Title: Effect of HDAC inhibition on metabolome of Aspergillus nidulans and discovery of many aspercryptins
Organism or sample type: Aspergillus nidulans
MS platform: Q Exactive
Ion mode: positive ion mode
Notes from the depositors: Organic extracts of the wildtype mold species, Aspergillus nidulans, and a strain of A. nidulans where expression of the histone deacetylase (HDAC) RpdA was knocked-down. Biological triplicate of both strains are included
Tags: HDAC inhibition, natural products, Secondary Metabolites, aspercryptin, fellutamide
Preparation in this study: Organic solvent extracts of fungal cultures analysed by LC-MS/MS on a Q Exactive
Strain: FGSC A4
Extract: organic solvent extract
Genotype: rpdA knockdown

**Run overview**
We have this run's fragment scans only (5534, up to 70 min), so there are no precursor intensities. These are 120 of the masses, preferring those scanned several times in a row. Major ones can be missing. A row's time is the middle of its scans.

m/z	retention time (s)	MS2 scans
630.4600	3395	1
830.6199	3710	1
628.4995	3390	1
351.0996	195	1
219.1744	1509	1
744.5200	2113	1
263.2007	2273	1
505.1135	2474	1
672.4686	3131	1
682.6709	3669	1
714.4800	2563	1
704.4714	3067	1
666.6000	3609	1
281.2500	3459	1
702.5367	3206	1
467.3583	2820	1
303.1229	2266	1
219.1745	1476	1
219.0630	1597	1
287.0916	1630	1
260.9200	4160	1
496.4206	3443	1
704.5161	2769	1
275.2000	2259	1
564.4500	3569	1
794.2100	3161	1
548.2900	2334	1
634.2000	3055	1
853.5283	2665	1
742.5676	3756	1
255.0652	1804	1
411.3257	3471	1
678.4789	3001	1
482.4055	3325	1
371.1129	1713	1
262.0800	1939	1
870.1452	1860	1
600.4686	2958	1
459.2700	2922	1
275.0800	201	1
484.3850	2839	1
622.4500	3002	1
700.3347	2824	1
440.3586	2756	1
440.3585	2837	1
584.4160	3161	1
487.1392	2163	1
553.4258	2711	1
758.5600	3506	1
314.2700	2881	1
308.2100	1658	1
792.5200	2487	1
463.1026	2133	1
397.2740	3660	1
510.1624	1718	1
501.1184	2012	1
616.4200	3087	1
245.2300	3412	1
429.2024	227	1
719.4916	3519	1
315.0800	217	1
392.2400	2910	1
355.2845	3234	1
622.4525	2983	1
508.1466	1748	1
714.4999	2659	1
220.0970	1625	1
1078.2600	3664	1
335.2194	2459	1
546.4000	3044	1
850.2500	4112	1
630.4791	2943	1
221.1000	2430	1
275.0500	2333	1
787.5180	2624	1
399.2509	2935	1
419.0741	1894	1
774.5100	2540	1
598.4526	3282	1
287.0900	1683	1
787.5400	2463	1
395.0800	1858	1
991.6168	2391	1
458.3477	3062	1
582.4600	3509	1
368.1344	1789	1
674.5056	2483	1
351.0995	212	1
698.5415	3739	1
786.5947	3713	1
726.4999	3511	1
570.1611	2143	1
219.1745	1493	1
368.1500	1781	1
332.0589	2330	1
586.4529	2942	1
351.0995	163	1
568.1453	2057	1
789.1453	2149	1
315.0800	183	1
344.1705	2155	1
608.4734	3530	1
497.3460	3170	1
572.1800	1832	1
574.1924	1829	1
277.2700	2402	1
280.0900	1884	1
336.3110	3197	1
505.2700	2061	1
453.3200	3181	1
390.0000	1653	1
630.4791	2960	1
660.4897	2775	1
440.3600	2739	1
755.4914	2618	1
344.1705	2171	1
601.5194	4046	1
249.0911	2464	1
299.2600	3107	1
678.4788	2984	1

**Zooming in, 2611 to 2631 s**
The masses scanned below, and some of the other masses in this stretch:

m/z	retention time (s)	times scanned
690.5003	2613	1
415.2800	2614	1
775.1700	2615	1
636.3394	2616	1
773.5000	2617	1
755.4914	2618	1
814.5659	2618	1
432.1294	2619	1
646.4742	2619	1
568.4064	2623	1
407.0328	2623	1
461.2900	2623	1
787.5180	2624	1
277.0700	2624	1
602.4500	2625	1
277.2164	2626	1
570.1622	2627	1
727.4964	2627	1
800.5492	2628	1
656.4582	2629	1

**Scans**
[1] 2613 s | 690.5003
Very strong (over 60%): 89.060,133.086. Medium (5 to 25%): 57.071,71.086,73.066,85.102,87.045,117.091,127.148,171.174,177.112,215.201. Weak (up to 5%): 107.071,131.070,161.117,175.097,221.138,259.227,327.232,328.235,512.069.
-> [M+NH4]+ of C33H68O13; best candidate, uncertain: CCCCCCCCCOCCOCCOCCOCCOCCOCCOCCOCCOCCOCCOCCOCCO.
Ranked candidates for C33H68O13 [M+NH4]+:
53% CCCCCCCCCOCCOCCOCCOCCOCCOCCOCCOCCOCCOCCOCCOCCO
47% something else
Annotated peaks:
215.201 C13H27O2+
177.112 C8H17O4+
171.174 C11H23O+
133.086 C6H13O3+
131.070 C6H11O3+
127.148 C9H19+
117.091 C6H13O2+
89.060 C4H9O2+
87.045 C4H7O2+
85.102 C6H13+
73.066 C4H9O+
71.086 C5H11+
57.071 C4H9+

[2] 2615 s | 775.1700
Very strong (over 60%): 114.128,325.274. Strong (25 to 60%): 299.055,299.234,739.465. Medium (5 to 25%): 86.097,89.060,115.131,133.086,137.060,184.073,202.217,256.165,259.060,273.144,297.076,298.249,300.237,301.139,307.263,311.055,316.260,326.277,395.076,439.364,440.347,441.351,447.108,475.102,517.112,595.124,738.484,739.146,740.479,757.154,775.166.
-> Low-mass fragments fit 114.128 C7H16N+, 89.060 C4H9O2+, 86.097 C5H12N+. Often a marker: 89.060 (polyethylene glycol unit); isomers are possible.

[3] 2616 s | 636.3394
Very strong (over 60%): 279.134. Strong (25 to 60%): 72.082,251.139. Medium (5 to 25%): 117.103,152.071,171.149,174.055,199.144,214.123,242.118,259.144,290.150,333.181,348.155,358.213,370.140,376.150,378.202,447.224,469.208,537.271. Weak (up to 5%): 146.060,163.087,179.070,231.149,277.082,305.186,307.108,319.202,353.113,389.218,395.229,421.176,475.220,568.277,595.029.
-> Likely formula C34H45N5O7 ([M+H]+, ion C34H46N5O7+).
Annotated peaks:
537.271 C29H37N4O6+ loss of C5H9NO
469.208 C24H29N4O6+
447.224 C22H31N4O6+
389.218 C20H29N4O4+
378.202 C19H28N3O5+
376.150 C18H22N3O6+
370.140 C19H20N3O5+
358.213 C20H28N3O3+
348.155 C17H22N3O5+
290.150 C15H20N3O3+
279.134 C14H19N2O4+
259.144 C15H19N2O2+
251.139 C13H19N2O3+
242.118 C15H16NO2+
214.123 C14H16NO+
199.144 C10H19N2O2+
174.055 C10H8NO2+
171.149 C9H19N2O+
152.071 C8H10NO2+
146.060 C9H8NO+
117.103 C5H13N2O+
72.082 C4H10N+

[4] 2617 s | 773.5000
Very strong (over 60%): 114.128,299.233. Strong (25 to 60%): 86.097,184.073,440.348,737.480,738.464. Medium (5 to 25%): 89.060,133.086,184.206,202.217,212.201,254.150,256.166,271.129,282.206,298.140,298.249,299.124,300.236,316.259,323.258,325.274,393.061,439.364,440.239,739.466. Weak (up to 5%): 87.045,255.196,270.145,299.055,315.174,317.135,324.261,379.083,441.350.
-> Mass differences fit H2O + NH3 to 738.464, 2 H2O to 737.480. Low-mass fragments fit 114.128 C7H16N+, 89.060 C4H9O2+, 86.097 C5H12N+.

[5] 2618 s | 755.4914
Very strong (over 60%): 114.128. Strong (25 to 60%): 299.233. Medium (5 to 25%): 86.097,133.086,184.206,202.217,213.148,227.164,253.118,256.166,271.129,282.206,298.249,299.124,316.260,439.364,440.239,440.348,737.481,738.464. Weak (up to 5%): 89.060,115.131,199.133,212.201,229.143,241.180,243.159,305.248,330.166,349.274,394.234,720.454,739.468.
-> Mass differences fit NH3 to 738.464. Low-mass fragments fit 114.128 C7H16N+, 86.097 C5H12N+.

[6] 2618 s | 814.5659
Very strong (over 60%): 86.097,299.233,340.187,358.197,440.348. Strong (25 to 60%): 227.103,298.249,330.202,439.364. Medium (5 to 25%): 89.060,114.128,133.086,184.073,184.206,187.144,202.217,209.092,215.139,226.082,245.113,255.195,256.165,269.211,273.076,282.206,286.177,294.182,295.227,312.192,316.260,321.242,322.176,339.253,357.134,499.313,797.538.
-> Low-mass fragments fit 114.128 C7H16N+, 89.060 C4H9O2+, 86.097 C5H12N+. Often a marker: 89.060 (polyethylene glycol unit); isomers are possible.

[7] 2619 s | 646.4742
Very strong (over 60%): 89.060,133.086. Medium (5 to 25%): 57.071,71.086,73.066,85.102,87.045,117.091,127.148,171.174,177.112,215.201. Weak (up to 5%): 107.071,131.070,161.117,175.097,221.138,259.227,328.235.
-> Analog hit: Polidocanol | CCCCCCCCCCCCOCCOCCOCCOCCOCCOCCOCCOCCOCCO | [M+NH4]+ | delta +46.0055 | +CH2O2. Likely C31H64O12, observed as [M+NH4]+. The formula is firmer than the structure.
Annotated peaks:
259.227 C15H31O3+
221.138 C10H21O5+
215.201 C13H27O2+
177.112 C8H17O4+
175.097 C8H15O4+
161.117 C8H17O3+
133.086 C6H13O3+
131.070 C6H11O3+
127.148 C9H19+
117.091 C6H13O2+
107.071 C4H11O3+
89.060 C4H9O2+
87.045 C4H7O2+
85.102 C6H13+
73.066 C4H9O+
71.086 C5H11+
57.071 C4H9+

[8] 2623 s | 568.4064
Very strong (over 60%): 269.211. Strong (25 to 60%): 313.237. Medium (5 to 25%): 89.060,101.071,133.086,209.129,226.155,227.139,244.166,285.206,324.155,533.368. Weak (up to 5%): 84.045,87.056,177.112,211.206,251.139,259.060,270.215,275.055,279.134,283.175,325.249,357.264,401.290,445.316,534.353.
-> [M+H]+ of C29H53N5O6; a weak lead is CCCCCCCCCCCCCC(=O)NC(CC(N)=O)C(=O)NC(CCC(N)=O)C(=O)NC(C=O)CC(C)C or something close to it.
Annotated peaks:
401.290 C22H41O6+
325.249 C18H33N2O3+
324.155 C15H22N3O5+
285.206 C16H29O4+
279.134 C14H19N2O4+
269.211 C16H29O3+
244.166 C11H22N3O3+
227.139 C11H19N2O3+
226.155 C11H20N3O2+
209.129 C11H17N2O2+
101.071 C4H9N2O+
87.056 C3H7N2O+

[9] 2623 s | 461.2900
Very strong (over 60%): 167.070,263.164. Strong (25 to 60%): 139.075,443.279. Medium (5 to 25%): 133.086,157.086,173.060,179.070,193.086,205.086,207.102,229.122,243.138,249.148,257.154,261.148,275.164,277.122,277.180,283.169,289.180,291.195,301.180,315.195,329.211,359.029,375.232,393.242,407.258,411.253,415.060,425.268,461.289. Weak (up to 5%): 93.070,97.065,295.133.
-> Ion formula C27H41O6+; adduct and structure open.
Annotated peaks:
461.289 precursor
443.279 C27H39O5+ loss of H2O
411.253 C26H35O4+
407.258 C27H35O3+ loss of 3 H2O
393.242 C26H33O3+
375.232 C26H31O2+
329.211 C21H29O3+
315.195 C20H27O3+
301.180 C19H25O3+
291.195 C18H27O3+
289.180 C18H25O3+
283.169 C19H23O2+
277.180 C17H25O3+
275.164 C17H23O3+
263.164 C16H23O3+
261.148 C16H21O3+
257.154 C17H21O2+
249.148 C15H21O3+
243.138 C16H19O2+
229.122 C15H17O2+
207.102 C12H15O3+
205.086 C12H13O3+
193.086 C11H13O3+
179.070 C10H11O3+
173.060 C11H9O2+
167.070 C9H11O3+
157.086 C8H13O3+
139.075 C8H11O2+
97.065 C6H9O+
93.070 C7H9+

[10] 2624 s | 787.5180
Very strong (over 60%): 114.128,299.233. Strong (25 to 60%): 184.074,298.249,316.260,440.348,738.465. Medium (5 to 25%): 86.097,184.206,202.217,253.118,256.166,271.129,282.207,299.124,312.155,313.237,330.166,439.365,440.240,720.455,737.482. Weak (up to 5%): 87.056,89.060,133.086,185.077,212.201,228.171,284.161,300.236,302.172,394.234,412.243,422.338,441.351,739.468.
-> Low-mass fragments fit 114.128 C7H16N+, 86.097 C5H12N+.

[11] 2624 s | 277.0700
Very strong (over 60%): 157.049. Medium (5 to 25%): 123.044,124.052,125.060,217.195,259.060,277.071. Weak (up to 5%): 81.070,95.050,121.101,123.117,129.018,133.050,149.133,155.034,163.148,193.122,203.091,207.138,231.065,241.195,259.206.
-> Likely formula C14H12O6 ([M+H]+, ion C14H13O6+). A better scan would help confirm this.
Annotated peaks:
277.071 precursor
259.060 C14H11O5+ loss of H2O
157.049 C7H9O4+
125.060 C7H9O2+
124.052 C7H8O2+•
123.044 C7H7O2+

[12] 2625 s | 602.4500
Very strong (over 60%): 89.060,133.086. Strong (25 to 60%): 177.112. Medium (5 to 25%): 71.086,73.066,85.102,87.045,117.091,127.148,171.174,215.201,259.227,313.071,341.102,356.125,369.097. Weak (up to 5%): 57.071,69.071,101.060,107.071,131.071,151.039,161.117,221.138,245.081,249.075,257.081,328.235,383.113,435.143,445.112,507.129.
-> [M+NH4]+ of C29H60O11; best candidate, uncertain: CCCCCCCCCOCCOCCOCCOCCOCCOCCOCCOCCOCCOCCO. Likely class: Organooxygen compounds.
Ranked candidates for C29H60O11 [M+NH4]+:
58% CCCCCCCCCOCCOCCOCCOCCOCCOCCOCCOCCOCCOCCO
42% something else
Annotated peaks:
259.227 C15H31O3+
221.138 C10H21O5+
215.201 C13H27O2+
177.112 C8H17O4+
171.174 C11H23O+
133.086 C6H13O3+
127.148 C9H19+
117.091 C6H13O2+
89.060 C4H9O2+
87.045 C4H7O2+
85.102 C6H13+
73.066 C4H9O+
71.086 C5H11+
57.071 C4H9+

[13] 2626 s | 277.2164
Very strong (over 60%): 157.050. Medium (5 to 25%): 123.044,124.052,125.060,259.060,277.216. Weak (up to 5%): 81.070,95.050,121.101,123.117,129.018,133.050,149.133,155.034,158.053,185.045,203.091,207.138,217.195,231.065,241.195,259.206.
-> Ion formula C18H29O2+; adduct and structure open. Some main peaks are unassigned, so the spectrum may be mixed.

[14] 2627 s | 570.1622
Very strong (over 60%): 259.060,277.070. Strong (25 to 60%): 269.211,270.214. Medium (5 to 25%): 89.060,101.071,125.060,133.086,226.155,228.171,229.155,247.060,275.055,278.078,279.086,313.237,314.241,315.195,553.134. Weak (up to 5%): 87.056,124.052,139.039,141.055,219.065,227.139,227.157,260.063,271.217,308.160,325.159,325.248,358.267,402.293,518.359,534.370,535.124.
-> Low-mass fragments fit 101.071 C4H9N2O+, 89.060 C4H9O2+.

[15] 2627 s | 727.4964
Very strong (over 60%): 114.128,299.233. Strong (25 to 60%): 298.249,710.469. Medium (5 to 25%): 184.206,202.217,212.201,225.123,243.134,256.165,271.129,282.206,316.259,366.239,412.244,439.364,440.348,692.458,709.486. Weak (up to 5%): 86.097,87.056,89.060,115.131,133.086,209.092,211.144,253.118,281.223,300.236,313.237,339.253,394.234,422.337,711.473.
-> Tentative composition C36H67N6O9+.
Annotated peaks:
710.469 C36H64N5O9+ loss of NH3
709.486 C36H65N6O8+ loss of H2O
692.458 C36H62N5O8+ loss of H2O + NH3
439.364 C24H47N4O3+
316.259 C16H34N3O3+
299.233 C16H31N2O3+
298.249 C16H32N3O2+
282.206 C16H28NO3+
271.129 C12H19N2O5+
256.165 C12H22N3O3+
243.134 C11H19N2O4+
225.123 C11H17N2O3+
212.201 C13H26NO+
202.217 C12H28NO+
184.206 C12H26N+
114.128 C7H16N+
86.097 C5H12N+

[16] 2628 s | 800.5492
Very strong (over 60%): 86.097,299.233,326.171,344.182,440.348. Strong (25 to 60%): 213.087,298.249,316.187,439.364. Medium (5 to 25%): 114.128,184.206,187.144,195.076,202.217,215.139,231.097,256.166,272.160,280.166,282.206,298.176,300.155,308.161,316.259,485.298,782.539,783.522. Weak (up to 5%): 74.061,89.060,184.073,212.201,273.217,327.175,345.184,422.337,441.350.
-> Mass differences fit NH3 to 783.522. Low-mass fragments fit 114.128 C7H16N+, 86.097 C5H12N+.

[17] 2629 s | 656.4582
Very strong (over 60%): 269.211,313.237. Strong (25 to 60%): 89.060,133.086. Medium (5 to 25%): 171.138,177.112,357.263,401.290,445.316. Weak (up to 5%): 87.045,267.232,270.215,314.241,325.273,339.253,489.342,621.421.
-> Likely formula C32H62O12 ([M+NH4]+, ion C32H66NO12+).
Ranked candidates for C32H62O12 [M+NH4]+:
16% O=C(O)CCCCCCCCCCCCCCC(=O)OCCOCCOCCOCCOCCOCCOCCOCCO (in silico)
84% something else
Annotated peaks:
357.263 C20H37O5+
313.237 C18H33O4+
269.211 C16H29O3+
177.112 C8H17O4+
171.138 C10H19O2+
133.086 C6H13O3+
89.060 C4H9O2+

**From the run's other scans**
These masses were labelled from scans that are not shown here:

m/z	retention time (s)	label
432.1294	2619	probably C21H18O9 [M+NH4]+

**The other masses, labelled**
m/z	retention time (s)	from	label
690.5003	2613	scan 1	tentatively CCCCCCCCCOCCOCCOCCOCCOCCOCCOCCOCCOCCOCCOCCOCCO, C33H68O13 [M+NH4]+, usually a lab contaminant
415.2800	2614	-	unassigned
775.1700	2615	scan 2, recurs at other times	unassigned (perhaps background, or a peak's tail)
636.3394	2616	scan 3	probably C34H45N5O7 [M+H]+
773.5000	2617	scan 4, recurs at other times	unassigned (perhaps background, or a peak's tail)
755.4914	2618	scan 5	unassigned
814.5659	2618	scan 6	unassigned
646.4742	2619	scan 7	probably C31H64O12 [M+NH4]+, in a PEG-type series, so probably a contaminant
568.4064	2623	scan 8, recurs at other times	tentatively CCCCCCCCCCCCCC(=O)NC(CC(N)=O)C(=O)NC(CCC(N)=O)C(=O)NC(C=O)CC(C)C or an isomer, C29H53N5O6 [M+H]+ (perhaps background, or a peak's tail)
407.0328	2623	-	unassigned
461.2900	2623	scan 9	C27H41O6+
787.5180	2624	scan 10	unassigned
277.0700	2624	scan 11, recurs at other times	probably C14H12O6 [M+H]+ (perhaps background, or a peak's tail)
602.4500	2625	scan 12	tentatively CCCCCCCCCOCCOCCOCCOCCOCCOCCOCCOCCOCCOCCO, C29H60O11 [M+NH4]+, usually a lab contaminant
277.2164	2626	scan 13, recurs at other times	probably C18H29O2+ (the spectrum may be mixed) (perhaps background, or a peak's tail)
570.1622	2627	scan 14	unassigned
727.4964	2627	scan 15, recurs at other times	tentatively C36H67N6O9+ (perhaps background, or a peak's tail)
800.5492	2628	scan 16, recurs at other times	unassigned (perhaps background, or a peak's tail)
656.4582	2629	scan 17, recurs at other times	probably C32H62O12 [M+NH4]+ (perhaps background, or a peak's tail)